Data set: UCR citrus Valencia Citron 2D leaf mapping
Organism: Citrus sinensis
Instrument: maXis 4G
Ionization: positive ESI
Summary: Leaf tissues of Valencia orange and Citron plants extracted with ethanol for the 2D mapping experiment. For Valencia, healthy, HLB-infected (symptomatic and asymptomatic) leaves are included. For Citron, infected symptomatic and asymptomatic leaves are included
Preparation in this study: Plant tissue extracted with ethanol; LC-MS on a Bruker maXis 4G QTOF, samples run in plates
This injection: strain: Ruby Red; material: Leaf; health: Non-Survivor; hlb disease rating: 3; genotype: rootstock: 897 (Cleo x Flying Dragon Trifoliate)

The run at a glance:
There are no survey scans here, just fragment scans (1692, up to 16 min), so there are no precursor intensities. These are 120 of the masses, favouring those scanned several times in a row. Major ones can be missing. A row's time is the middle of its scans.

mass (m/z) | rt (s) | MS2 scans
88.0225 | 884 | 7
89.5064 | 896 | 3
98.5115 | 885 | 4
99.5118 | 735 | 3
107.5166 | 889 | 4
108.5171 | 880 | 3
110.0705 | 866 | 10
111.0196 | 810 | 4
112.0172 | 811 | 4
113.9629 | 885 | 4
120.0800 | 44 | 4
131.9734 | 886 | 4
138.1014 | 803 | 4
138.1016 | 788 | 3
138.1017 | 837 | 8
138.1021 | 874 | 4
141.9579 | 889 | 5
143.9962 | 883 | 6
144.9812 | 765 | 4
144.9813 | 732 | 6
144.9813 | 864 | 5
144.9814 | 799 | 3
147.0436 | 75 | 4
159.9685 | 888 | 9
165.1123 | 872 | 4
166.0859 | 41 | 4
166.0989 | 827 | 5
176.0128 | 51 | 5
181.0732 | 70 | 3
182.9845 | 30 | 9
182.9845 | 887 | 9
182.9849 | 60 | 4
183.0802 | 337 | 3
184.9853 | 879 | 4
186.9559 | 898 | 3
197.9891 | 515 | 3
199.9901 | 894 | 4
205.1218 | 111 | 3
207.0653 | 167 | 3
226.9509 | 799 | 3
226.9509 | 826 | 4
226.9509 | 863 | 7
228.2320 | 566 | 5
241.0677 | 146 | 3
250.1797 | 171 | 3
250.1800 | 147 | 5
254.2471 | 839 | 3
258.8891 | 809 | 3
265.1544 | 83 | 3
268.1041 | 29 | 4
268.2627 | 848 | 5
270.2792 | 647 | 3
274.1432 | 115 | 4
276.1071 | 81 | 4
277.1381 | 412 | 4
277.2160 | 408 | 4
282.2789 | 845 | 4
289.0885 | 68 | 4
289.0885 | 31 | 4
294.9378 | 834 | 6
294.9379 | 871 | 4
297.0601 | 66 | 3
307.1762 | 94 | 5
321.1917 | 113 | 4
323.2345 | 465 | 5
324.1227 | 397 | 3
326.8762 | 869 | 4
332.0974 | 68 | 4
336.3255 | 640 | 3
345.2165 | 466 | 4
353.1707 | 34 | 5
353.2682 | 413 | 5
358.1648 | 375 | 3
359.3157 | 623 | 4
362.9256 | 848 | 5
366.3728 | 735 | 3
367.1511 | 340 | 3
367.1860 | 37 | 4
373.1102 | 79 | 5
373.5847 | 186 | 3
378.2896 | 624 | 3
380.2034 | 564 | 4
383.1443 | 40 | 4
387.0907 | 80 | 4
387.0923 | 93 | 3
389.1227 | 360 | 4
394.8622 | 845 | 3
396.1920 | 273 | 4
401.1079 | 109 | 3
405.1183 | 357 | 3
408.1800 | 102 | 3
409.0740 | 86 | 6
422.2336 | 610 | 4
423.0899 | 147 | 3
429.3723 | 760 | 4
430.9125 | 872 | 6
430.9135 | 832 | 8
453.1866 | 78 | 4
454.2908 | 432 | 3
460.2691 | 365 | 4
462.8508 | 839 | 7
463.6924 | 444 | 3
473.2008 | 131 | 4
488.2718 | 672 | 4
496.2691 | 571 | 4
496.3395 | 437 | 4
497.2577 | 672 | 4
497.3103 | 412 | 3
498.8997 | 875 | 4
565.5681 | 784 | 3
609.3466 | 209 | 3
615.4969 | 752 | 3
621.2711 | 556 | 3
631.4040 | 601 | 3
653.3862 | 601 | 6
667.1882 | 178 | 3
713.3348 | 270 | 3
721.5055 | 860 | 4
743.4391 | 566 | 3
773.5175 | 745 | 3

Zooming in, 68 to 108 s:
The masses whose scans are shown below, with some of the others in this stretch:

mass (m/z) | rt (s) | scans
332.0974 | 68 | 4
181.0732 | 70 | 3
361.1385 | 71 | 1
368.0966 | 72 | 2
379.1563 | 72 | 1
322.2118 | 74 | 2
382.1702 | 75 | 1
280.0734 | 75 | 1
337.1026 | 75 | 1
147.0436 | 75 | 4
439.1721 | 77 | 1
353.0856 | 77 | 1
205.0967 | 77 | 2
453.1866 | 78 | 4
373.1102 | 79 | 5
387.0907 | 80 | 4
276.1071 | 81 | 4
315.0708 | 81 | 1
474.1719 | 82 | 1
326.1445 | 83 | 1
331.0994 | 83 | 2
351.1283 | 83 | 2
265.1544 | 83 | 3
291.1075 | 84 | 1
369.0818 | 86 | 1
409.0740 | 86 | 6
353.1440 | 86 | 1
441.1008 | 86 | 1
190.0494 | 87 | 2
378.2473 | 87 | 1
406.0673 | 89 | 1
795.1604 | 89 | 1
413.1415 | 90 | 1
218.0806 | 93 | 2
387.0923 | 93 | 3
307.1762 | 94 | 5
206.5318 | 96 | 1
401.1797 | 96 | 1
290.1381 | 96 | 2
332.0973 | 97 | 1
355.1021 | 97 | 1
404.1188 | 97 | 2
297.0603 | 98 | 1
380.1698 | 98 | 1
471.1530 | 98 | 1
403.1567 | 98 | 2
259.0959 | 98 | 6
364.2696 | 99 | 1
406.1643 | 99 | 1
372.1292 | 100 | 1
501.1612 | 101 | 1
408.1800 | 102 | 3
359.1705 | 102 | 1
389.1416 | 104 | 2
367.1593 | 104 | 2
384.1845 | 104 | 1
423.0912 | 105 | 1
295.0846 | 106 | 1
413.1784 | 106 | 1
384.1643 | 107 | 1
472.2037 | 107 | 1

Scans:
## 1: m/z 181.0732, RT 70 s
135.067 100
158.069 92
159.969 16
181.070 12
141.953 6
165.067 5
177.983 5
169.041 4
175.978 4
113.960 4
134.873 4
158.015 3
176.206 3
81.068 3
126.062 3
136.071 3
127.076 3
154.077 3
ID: Best ion formula, uncertain: C7H9N4O2+. A better scan would help confirm this.

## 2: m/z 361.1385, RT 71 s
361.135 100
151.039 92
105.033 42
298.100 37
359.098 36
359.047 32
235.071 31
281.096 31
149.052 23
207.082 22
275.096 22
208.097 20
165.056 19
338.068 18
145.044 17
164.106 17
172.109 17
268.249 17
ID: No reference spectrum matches. No formula scored well.

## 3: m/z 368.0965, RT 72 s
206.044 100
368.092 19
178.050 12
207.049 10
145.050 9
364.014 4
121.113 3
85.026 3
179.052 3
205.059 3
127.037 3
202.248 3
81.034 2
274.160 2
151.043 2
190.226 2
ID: Ion C16H18NO9+, likely [M+H]+ of C16H17NO9; structure open. A better scan would help confirm this. Confidence 0.91.
Peak formulas, by exact mass:
  m/z 206.044 C10H8NO4+
  m/z 178.050 C9H8NO3+
  m/z 145.050 C6H9O4+
Possible structures for C16H17NO9 [M+H]+ (probability):
  Xanthurenate-8-O-glucoside, O=C(O)c1cc(O)c2cccc(OC3OC(CO)C(O)C(O)C3O)c2n1, p=0.17
  O=C(O)c1cc(OC2OC(CO)C(O)C(O)C2O)c2cccc(O)c2n1, p=0.03
  none of these, p=0.80

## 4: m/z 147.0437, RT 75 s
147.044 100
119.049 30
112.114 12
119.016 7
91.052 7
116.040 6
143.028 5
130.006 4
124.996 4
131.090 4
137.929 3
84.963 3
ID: Best ion formula, uncertain: C9H7O2+.

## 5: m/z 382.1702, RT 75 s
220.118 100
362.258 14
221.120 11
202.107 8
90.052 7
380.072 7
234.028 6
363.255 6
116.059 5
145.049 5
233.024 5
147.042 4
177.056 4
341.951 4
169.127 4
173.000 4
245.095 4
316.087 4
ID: [M+H]+ of C15H27NO10; a weak lead is CC(C)(COC1OC(CO)C(O)C(O)C1O)C(O)C(=O)NCCC(=O)O or something close to it. Confidence 0.52. Class: Fatty Acyls. A better scan would help confirm this.
Peak formulas, by exact mass:
  m/z 220.118 C9H18NO5+
  m/z 202.107 C9H16NO4+
  m/z 145.049 C6H9O4+
Possible structures for C15H27NO10 [M+H]+ (probability):
  CC(C)(COC1OC(CO)C(O)C(O)C1O)C(O)C(=O)NCCC(=O)O, p=0.21
  none of these, p=0.79

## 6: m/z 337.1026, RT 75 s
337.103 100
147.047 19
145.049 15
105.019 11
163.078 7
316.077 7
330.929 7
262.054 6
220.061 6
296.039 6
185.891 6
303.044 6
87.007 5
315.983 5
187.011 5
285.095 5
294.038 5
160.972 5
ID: Best ion formula, uncertain: C18H18NaO5+. This ion alone may not settle the call.

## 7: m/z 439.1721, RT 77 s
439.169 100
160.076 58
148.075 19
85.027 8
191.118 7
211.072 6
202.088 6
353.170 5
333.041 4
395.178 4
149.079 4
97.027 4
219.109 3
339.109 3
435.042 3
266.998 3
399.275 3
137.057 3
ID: Ion C20H27N2O9+, likely [M+H]+ of C20H26N2O9; structure open. A better scan would help confirm this. Confidence 0.93.
Peak formulas, by exact mass:
  m/z 439.169 C20H27N2O9+ (precursor)
  m/z 395.178 C19H27N2O7+ (loss of CO2)
  m/z 353.170 C17H25N2O6+ (loss of C3H2O3)
  m/z 339.109 C16H19O8+
  m/z 211.072 C9H11N2O4+
  m/z 191.118 C11H15N2O+
  m/z 160.076 C10H10NO+
  m/z 148.075 C9H10NO+
  m/z 137.057 C3H9N2O4+
  m/z 97.027 C5H5O2+
Possible structures for C20H26N2O9 [M+H]+ (probability):
  CNCCc1c[nH]c2ccc(OC3OC(COC(=O)CC(=O)O)C(O)C(O)C3O)cc12 (in silico), p=0.16
  none of these, p=0.84

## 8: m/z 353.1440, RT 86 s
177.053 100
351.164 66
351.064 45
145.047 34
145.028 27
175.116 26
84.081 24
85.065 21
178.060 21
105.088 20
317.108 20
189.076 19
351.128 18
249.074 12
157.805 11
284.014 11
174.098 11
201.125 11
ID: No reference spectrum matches. No formula scored well. Low-mass fragments fit 84.081 C5H10N+.

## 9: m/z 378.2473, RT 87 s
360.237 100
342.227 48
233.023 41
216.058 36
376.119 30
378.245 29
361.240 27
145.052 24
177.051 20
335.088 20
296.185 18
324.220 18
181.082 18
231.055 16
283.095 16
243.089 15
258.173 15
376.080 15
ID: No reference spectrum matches. No formula scored well. Losses from the precursor: H2O to 360.237, 2 H2O to 342.227.

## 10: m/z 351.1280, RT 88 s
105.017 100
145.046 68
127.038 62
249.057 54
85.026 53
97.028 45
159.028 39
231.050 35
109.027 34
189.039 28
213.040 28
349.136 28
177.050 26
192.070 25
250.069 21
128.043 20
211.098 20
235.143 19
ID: Best ion formula, uncertain: C14H23O10+. Much of the strong signal is not assigned to this ion.

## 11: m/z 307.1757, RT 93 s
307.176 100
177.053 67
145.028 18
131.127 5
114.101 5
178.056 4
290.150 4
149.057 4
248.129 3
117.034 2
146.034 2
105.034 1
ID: [M+H]+ of C15H22N4O3, probably Feruloyl agmatine, COc1cc(C=CC(=O)NCCCCNC(=N)N)ccc1O. Confidence 0.77. Class: Cinnamic acids and derivatives.
Peak formulas, by exact mass:
  m/z 307.176 C15H23N4O3+ (precursor)
  m/z 290.150 C15H20N3O3+ (loss of NH3)
  m/z 248.129 C14H18NO3+ (*CCCCNC(=O)C=Cc1ccc(O)c(OC)c1)
  m/z 177.053 C10H9O3+ feruloyl acylium
  m/z 145.028 C9H5O2+
  m/z 114.101 C5H12N3+ (*CCCCNC(=N)N)
Possible structures for C15H22N4O3 [M+H]+ (probability):
  Feruloyl agmatine, COc1cc(C=CC(=O)NCCCCNC(=N)N)ccc1O, p=0.77
  none of these, p=0.23

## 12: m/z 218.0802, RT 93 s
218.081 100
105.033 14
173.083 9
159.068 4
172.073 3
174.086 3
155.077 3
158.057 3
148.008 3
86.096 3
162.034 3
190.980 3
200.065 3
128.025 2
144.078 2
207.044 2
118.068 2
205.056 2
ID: Best ion formula, uncertain: C12H12NO3+.

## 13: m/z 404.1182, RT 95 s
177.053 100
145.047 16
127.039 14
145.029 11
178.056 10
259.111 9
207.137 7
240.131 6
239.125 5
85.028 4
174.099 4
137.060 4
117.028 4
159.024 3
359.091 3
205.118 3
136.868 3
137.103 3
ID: Tentatively O-Feruloylgalactaric acid, COc1cc(C=CC(=O)OC(C(=O)O)C(O)C(O)C(O)C(=O)O)ccc1O (C16H18O11, [M+NH4]+). This ion alone may not settle the call. Confidence 0.66.
Peak formulas, by exact mass:
  m/z 207.137 C13H19O2+
  m/z 177.053 C10H9O3+
  m/z 145.029 C9H5O2+
  m/z 127.039 C6H7O3+
  m/z 85.028 C4H5O2+

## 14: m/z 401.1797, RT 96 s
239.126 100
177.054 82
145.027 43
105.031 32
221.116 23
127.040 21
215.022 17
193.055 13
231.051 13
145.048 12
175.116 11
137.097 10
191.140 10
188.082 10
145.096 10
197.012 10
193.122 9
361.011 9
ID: Ion C19H29O9+, likely [M+H]+ of C19H28O9; structure open. A better scan would help confirm this. Confidence 0.76.
Peak formulas, by exact mass:
  m/z 239.126 C13H19O4+
  m/z 231.051 C9H11O7+
  m/z 221.116 C13H17O3+
  m/z 193.122 C12H17O2+
  m/z 177.054 C10H9O3+
  m/z 145.048 C6H9O4+
  m/z 145.027 C9H5O2+
  m/z 137.097 C9H13O+
  m/z 127.040 C6H7O3+

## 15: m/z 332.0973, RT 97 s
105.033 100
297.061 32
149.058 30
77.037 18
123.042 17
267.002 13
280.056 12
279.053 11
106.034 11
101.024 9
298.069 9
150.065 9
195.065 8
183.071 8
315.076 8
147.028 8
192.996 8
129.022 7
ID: Ion C13H18NO9+, likely [M+NH4]+ of C13H14O9; structure open. A better scan would help confirm this. Confidence 0.92.
Peak formulas, by exact mass:
  m/z 297.061 C13H13O8+ (loss of H2O + NH3)
  m/z 195.065 C10H11O4+
  m/z 147.028 C5H7O5+
  m/z 105.033 C7H5O+
  m/z 101.024 C4H5O3+
  m/z 77.037 C6H5+
Possible structures for C13H14O9 [M+NH4]+ (probability):
  2-benzoyloxy-3,4,5-trihydroxyhexanedioic acid, O=C(OC(C(=O)O)C(O)C(O)C(O)C(=O)O)c1ccccc1, p=0.45
  O=C(OC(C(O)C(=O)O)C(O)C(O)C(=O)O)c1ccccc1 (in silico), p=0.04
  none of these, p=0.51

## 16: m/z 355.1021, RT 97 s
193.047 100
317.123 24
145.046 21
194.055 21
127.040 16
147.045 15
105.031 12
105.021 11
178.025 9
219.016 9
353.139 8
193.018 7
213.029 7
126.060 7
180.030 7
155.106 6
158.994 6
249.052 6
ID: Ion formula C16H19O9+; adduct and structure open. Much of the strong signal is not assigned to this ion.

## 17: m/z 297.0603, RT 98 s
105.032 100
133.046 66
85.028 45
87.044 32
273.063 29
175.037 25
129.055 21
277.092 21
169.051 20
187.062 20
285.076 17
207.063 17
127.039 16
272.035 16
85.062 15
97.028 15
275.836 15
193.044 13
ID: Best ion formula, uncertain: C13H13O8+. A better scan would help confirm this. Much of the strong signal is not assigned to this ion.

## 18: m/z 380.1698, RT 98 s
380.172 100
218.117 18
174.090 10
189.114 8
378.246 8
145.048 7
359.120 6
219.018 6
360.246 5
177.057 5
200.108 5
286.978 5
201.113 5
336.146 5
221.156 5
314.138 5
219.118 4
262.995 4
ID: Best ion formula, uncertain: C19H26NO7+. A better scan would help confirm this. Confidence 0.79.
Peak formulas, by exact mass:
  m/z 380.172 C19H26NO7+ (precursor)
  m/z 336.146 C17H22NO6+ (loss of C2H4O)
  m/z 314.138 C18H20NO4+
  m/z 218.117 C13H16NO2+
  m/z 201.113 C10H17O4+
  m/z 200.108 C13H14NO+
  m/z 174.090 C11H12NO+
  m/z 145.048 C6H9O4+

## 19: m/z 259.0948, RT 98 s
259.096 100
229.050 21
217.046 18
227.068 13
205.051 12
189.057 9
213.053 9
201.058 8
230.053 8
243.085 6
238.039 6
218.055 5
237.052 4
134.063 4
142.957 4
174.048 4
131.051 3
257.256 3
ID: Best ion formula, uncertain: C15H15O4+.

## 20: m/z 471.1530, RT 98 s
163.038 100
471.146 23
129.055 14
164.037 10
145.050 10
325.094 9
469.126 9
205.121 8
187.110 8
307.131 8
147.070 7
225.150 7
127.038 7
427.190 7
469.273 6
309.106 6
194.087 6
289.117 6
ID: Ion C21H27O12+, likely [M+H]+ of C21H26O12; structure open. A better scan would help confirm this. Confidence 0.72.
Peak formulas, by exact mass:
  m/z 471.146 C21H27O12+ (precursor)
  m/z 325.094 C15H17O8+
  m/z 307.131 C20H19O3+
  m/z 225.150 C13H21O3+
  m/z 205.121 C13H17O2+
  m/z 163.038 C9H7O3+
  m/z 145.050 C6H9O4+
  m/z 129.055 C6H9O3+
  m/z 127.038 C6H7O3+
Possible structures for C21H26O12 [M+H]+ (probability):
  CC1OC(OCC2OC(Oc3ccc4ccc(=O)oc4c3)C(O)C(O)C2O)C(O)C(O)C1O, p=0.11
  none of these, p=0.89

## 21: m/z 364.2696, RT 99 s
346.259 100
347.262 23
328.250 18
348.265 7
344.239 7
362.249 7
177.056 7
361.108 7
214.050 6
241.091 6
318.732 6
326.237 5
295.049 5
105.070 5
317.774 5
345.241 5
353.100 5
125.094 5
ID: Ion C18H38NO6+, likely [M+H]+ of C18H37NO6; structure open. A better scan would help confirm this. Confidence 0.92.
Peak formulas, by exact mass:
  m/z 346.259 C18H36NO5+ (loss of H2O)
  m/z 328.250 C18H34NO4+ (loss of 2 H2O)
  m/z 105.070 C8H9+
Possible structures for C18H37NO6 [M+H]+ (probability):
  OCCCC(O)CCCCCCCCC(O)C1NC(CO)C(O)C1O, p=0.10
  OCCCC(O)C(O)CCCCCCCCC1NC(CO)C(O)C1O, p=0.04
  OCCCCC(O)CCCCCCCC(O)C1NC(CO)C(O)C1O (in silico), p=0.04
  none of these, p=0.82

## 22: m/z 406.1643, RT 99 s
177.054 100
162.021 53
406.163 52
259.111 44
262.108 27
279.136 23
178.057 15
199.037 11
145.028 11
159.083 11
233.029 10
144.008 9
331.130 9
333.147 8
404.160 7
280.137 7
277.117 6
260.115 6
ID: Best ion formula, uncertain: C24H24NO5+. A better scan would help confirm this. Confidence 0.71.
Peak formulas, by exact mass:
  m/z 333.147 C22H21O3+ (loss of C2H3NO2)
  m/z 331.130 C22H19O3+ (loss of C2H5NO2)
  m/z 279.136 C19H19O2+
  m/z 262.108 C14H16NO4+
  m/z 259.111 C19H15O+
  m/z 177.054 C10H9O3+
  m/z 145.028 C9H5O2+

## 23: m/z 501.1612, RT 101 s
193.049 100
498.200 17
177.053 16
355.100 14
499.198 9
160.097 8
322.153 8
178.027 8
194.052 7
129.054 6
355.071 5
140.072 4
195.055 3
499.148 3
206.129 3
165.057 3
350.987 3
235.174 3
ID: Ion C22H29O13+, likely [M+H]+ of C22H28O13; structure open. Confidence 0.83.
Peak formulas, by exact mass:
  m/z 355.100 C16H19O9+
  m/z 193.049 C10H9O4+
  m/z 177.053 C10H9O3+
  m/z 129.054 C6H9O3+
Possible structures for C22H28O13 [M+H]+ (probability):
  COc1cc2ccc(=O)oc2cc1OC1OC(COC2OC(C)C(O)C(O)C2O)C(O)C(O)C1O, p=0.04
  Cc1cc(=O)c2c(O)cc(OC3OC(C)C(OC4OC(CO)C(O)C(O)C4O)C(O)C3O)cc2o1, p=0.03
  COc1cc(OC2OC(COC3OC(C)C(O)C(O)C3O)C(O)C(O)C2O)c2oc(=O)ccc2c1, p=0.03
  none of these, p=0.90

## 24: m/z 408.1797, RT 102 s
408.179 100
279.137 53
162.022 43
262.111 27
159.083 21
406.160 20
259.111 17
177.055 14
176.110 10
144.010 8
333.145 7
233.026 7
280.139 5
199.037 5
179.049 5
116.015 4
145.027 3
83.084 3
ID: [M+H]+ of C16H29N3O7S; a weak lead is CCCC(CCO)SCC(NC(=O)CCC(N)C(=O)O)C(=O)NCC(=O)O or something close to it. Confidence 0.51. Class: Carboxylic acids and derivatives.
Peak formulas, by exact mass:
  m/z 408.179 C16H30N3O7S+ (precursor)
  m/z 333.145 C14H25N2O5S+ (loss of C2H5NO2)
  m/z 279.137 C11H23N2O4S+
  m/z 262.111 C11H20NO4S+
  m/z 259.111 C11H19N2O3S+
  m/z 177.055 C10H9O3+
  m/z 176.110 C8H18NOS+
  m/z 162.022 C5H8NO3S+
  m/z 159.083 C8H15OS+
  m/z 144.010 C5H6NO2S+
  m/z 83.084 C6H11+
Possible structures for C16H29N3O7S [M+H]+ (probability):
  CCCC(CCO)SCC(NC(=O)CCC(N)C(=O)O)C(=O)NCC(=O)O, p=0.23
  none of these, p=0.77

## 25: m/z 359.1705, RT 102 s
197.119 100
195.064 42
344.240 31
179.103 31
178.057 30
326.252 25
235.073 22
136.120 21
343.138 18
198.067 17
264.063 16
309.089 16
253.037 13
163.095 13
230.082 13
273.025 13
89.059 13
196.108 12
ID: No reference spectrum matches. No formula scored well. Losses from the precursor: C6H10O5 to 197.119. Low-mass fragments fit 89.059 C4H9O2+.

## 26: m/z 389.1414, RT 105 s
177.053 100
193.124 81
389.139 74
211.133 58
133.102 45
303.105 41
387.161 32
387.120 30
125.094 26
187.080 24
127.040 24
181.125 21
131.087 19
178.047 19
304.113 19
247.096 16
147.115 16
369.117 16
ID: Ion C15H26NaO10+, likely [M+Na]+ of C15H26O10; structure open. A better scan would help confirm this. Confidence 0.76.
Peak formulas, by exact mass:
  m/z 389.139 C15H26NaO10+ (precursor)
  m/z 247.096 C14H15O4+
  m/z 211.133 C12H19O3+
  m/z 133.102 C10H13+
  m/z 131.087 C10H11+
  m/z 127.040 C6H7O3+
  m/z 125.094 C6H14NaO+

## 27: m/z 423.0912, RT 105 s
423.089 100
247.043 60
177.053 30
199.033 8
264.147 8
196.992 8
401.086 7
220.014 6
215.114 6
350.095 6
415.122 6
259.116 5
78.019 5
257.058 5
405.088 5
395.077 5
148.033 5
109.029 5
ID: Ion formula C17H20NaO11+; adduct and structure open. A better scan would help confirm this. Confidence 0.92.
Peak formulas, by exact mass:
  m/z 423.089 C17H20NaO11+ (precursor)
  m/z 109.029 C6H5O2+
Possible structures for C17H20O11 [M+Na]+ (probability):
  COc1cc(C=CC(=O)OC(C(=O)O)C(O)C(OC)C(O)C(=O)O)ccc1O, p=0.15
  none of these, p=0.85

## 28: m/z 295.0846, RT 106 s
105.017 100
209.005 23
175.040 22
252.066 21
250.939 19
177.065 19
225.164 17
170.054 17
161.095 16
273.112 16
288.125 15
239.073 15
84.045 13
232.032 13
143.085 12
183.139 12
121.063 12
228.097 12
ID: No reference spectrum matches. No formula scored well. Low-mass fragments fit 105.017 C3H5O4+, 84.045 C4H6NO+.

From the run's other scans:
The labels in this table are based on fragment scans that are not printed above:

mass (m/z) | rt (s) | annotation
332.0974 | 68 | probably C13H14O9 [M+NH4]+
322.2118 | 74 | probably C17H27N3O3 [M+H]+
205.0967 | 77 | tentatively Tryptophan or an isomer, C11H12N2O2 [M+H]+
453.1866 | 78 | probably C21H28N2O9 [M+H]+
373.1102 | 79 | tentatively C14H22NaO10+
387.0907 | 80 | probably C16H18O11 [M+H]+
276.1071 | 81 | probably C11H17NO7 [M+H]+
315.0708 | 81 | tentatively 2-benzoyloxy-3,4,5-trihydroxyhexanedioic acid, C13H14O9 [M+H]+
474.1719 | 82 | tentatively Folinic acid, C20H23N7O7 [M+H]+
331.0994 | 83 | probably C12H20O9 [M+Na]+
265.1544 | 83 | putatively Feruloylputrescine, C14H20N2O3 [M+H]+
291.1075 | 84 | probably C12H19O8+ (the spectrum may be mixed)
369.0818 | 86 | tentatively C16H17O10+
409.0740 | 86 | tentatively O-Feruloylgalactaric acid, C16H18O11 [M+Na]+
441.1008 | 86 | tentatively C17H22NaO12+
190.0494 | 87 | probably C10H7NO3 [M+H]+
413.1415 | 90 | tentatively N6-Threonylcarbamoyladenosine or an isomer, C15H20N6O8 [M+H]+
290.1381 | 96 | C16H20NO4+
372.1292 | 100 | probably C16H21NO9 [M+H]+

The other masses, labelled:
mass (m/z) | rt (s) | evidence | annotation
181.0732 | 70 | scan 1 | tentatively C7H9N4O2+
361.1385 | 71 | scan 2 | no label
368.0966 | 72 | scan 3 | probably C16H17NO9 [M+H]+
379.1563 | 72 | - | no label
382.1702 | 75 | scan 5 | tentatively CC(C)(COC1OC(CO)C(O)C(O)C1O)C(O)C(=O)NCCC(=O)O or an isomer, C15H27NO10 [M+H]+
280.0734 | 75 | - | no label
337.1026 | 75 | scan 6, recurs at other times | tentatively C18H18NaO5+ (perhaps background, or a peak's tail)
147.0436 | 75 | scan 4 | tentatively C9H7O2+
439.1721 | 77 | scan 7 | probably C20H26N2O9 [M+H]+
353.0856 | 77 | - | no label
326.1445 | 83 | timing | probably [M+NH4]+ of the molecule that gives 331.0994 (C12H20O9)
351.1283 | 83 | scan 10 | tentatively C14H23O10+ (the spectrum may be mixed)
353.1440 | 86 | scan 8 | no label
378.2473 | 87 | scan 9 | no label
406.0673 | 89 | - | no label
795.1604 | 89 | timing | probably [2M+Na]+ of the molecule that gives 409.0740 (tentatively O-Feruloylgalactaric acid)
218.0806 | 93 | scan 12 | tentatively C12H12NO3+
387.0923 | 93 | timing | probably [M+H]+ of the molecule that gives 404.1188 (tentatively O-Feruloylgalactaric acid)
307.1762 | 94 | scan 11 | likely Feruloyl agmatine, C15H22N4O3 [M+H]+
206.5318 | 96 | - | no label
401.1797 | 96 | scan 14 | probably C19H28O9 [M+H]+
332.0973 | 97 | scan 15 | probably C13H14O9 [M+NH4]+
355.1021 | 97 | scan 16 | probably C16H19O9+ (the spectrum may be mixed)
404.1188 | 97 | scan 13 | tentatively O-Feruloylgalactaric acid, C16H18O11 [M+NH4]+
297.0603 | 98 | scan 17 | tentatively C13H13O8+ (the spectrum may be mixed)
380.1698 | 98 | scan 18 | tentatively C19H26NO7+
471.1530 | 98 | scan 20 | probably C21H26O12 [M+H]+
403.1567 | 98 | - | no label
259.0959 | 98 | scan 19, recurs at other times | tentatively C15H15O4+ (perhaps background, or a peak's tail)
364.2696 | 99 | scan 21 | probably C18H37NO6 [M+H]+
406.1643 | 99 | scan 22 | tentatively C24H24NO5+
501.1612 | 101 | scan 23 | probably C22H28O13 [M+H]+
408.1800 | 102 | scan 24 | tentatively CCCC(CCO)SCC(NC(=O)CCC(N)C(=O)O)C(=O)NCC(=O)O or an isomer, C16H29N3O7S [M+H]+
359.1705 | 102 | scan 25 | no label
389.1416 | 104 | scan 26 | probably C15H26O10 [M+Na]+
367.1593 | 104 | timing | probably [M+H]+ of the molecule that gives 389.1416 (C15H26O10)
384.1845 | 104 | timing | probably [M+NH4]+ of the molecule that gives 389.1416 (C15H26O10)
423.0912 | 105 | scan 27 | probably C17H20NaO11+
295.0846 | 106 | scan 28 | no label
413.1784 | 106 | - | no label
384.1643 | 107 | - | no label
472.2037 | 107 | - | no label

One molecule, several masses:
- At 83 s, 2 masses probably come from one molecule, C12H20O9: 331.0994 [M+Na]+ and 326.1445 [M+NH4]+.
- At 86 s, 2 masses probably come from one molecule, tentatively O-Feruloylgalactaric acid (C16H18O11): 409.0740 [M+Na]+ and 795.1604 [2M+Na]+.
- At 97 s, 2 masses probably come from one molecule, tentatively O-Feruloylgalactaric acid (C16H18O11): 404.1188 [M+NH4]+ and 387.0923 [M+H]+.
- At 104 s, 3 masses probably come from one molecule, C15H26O10: 389.1416 [M+Na]+, 367.1593 [M+H]+ and 384.1845 [M+NH4]+.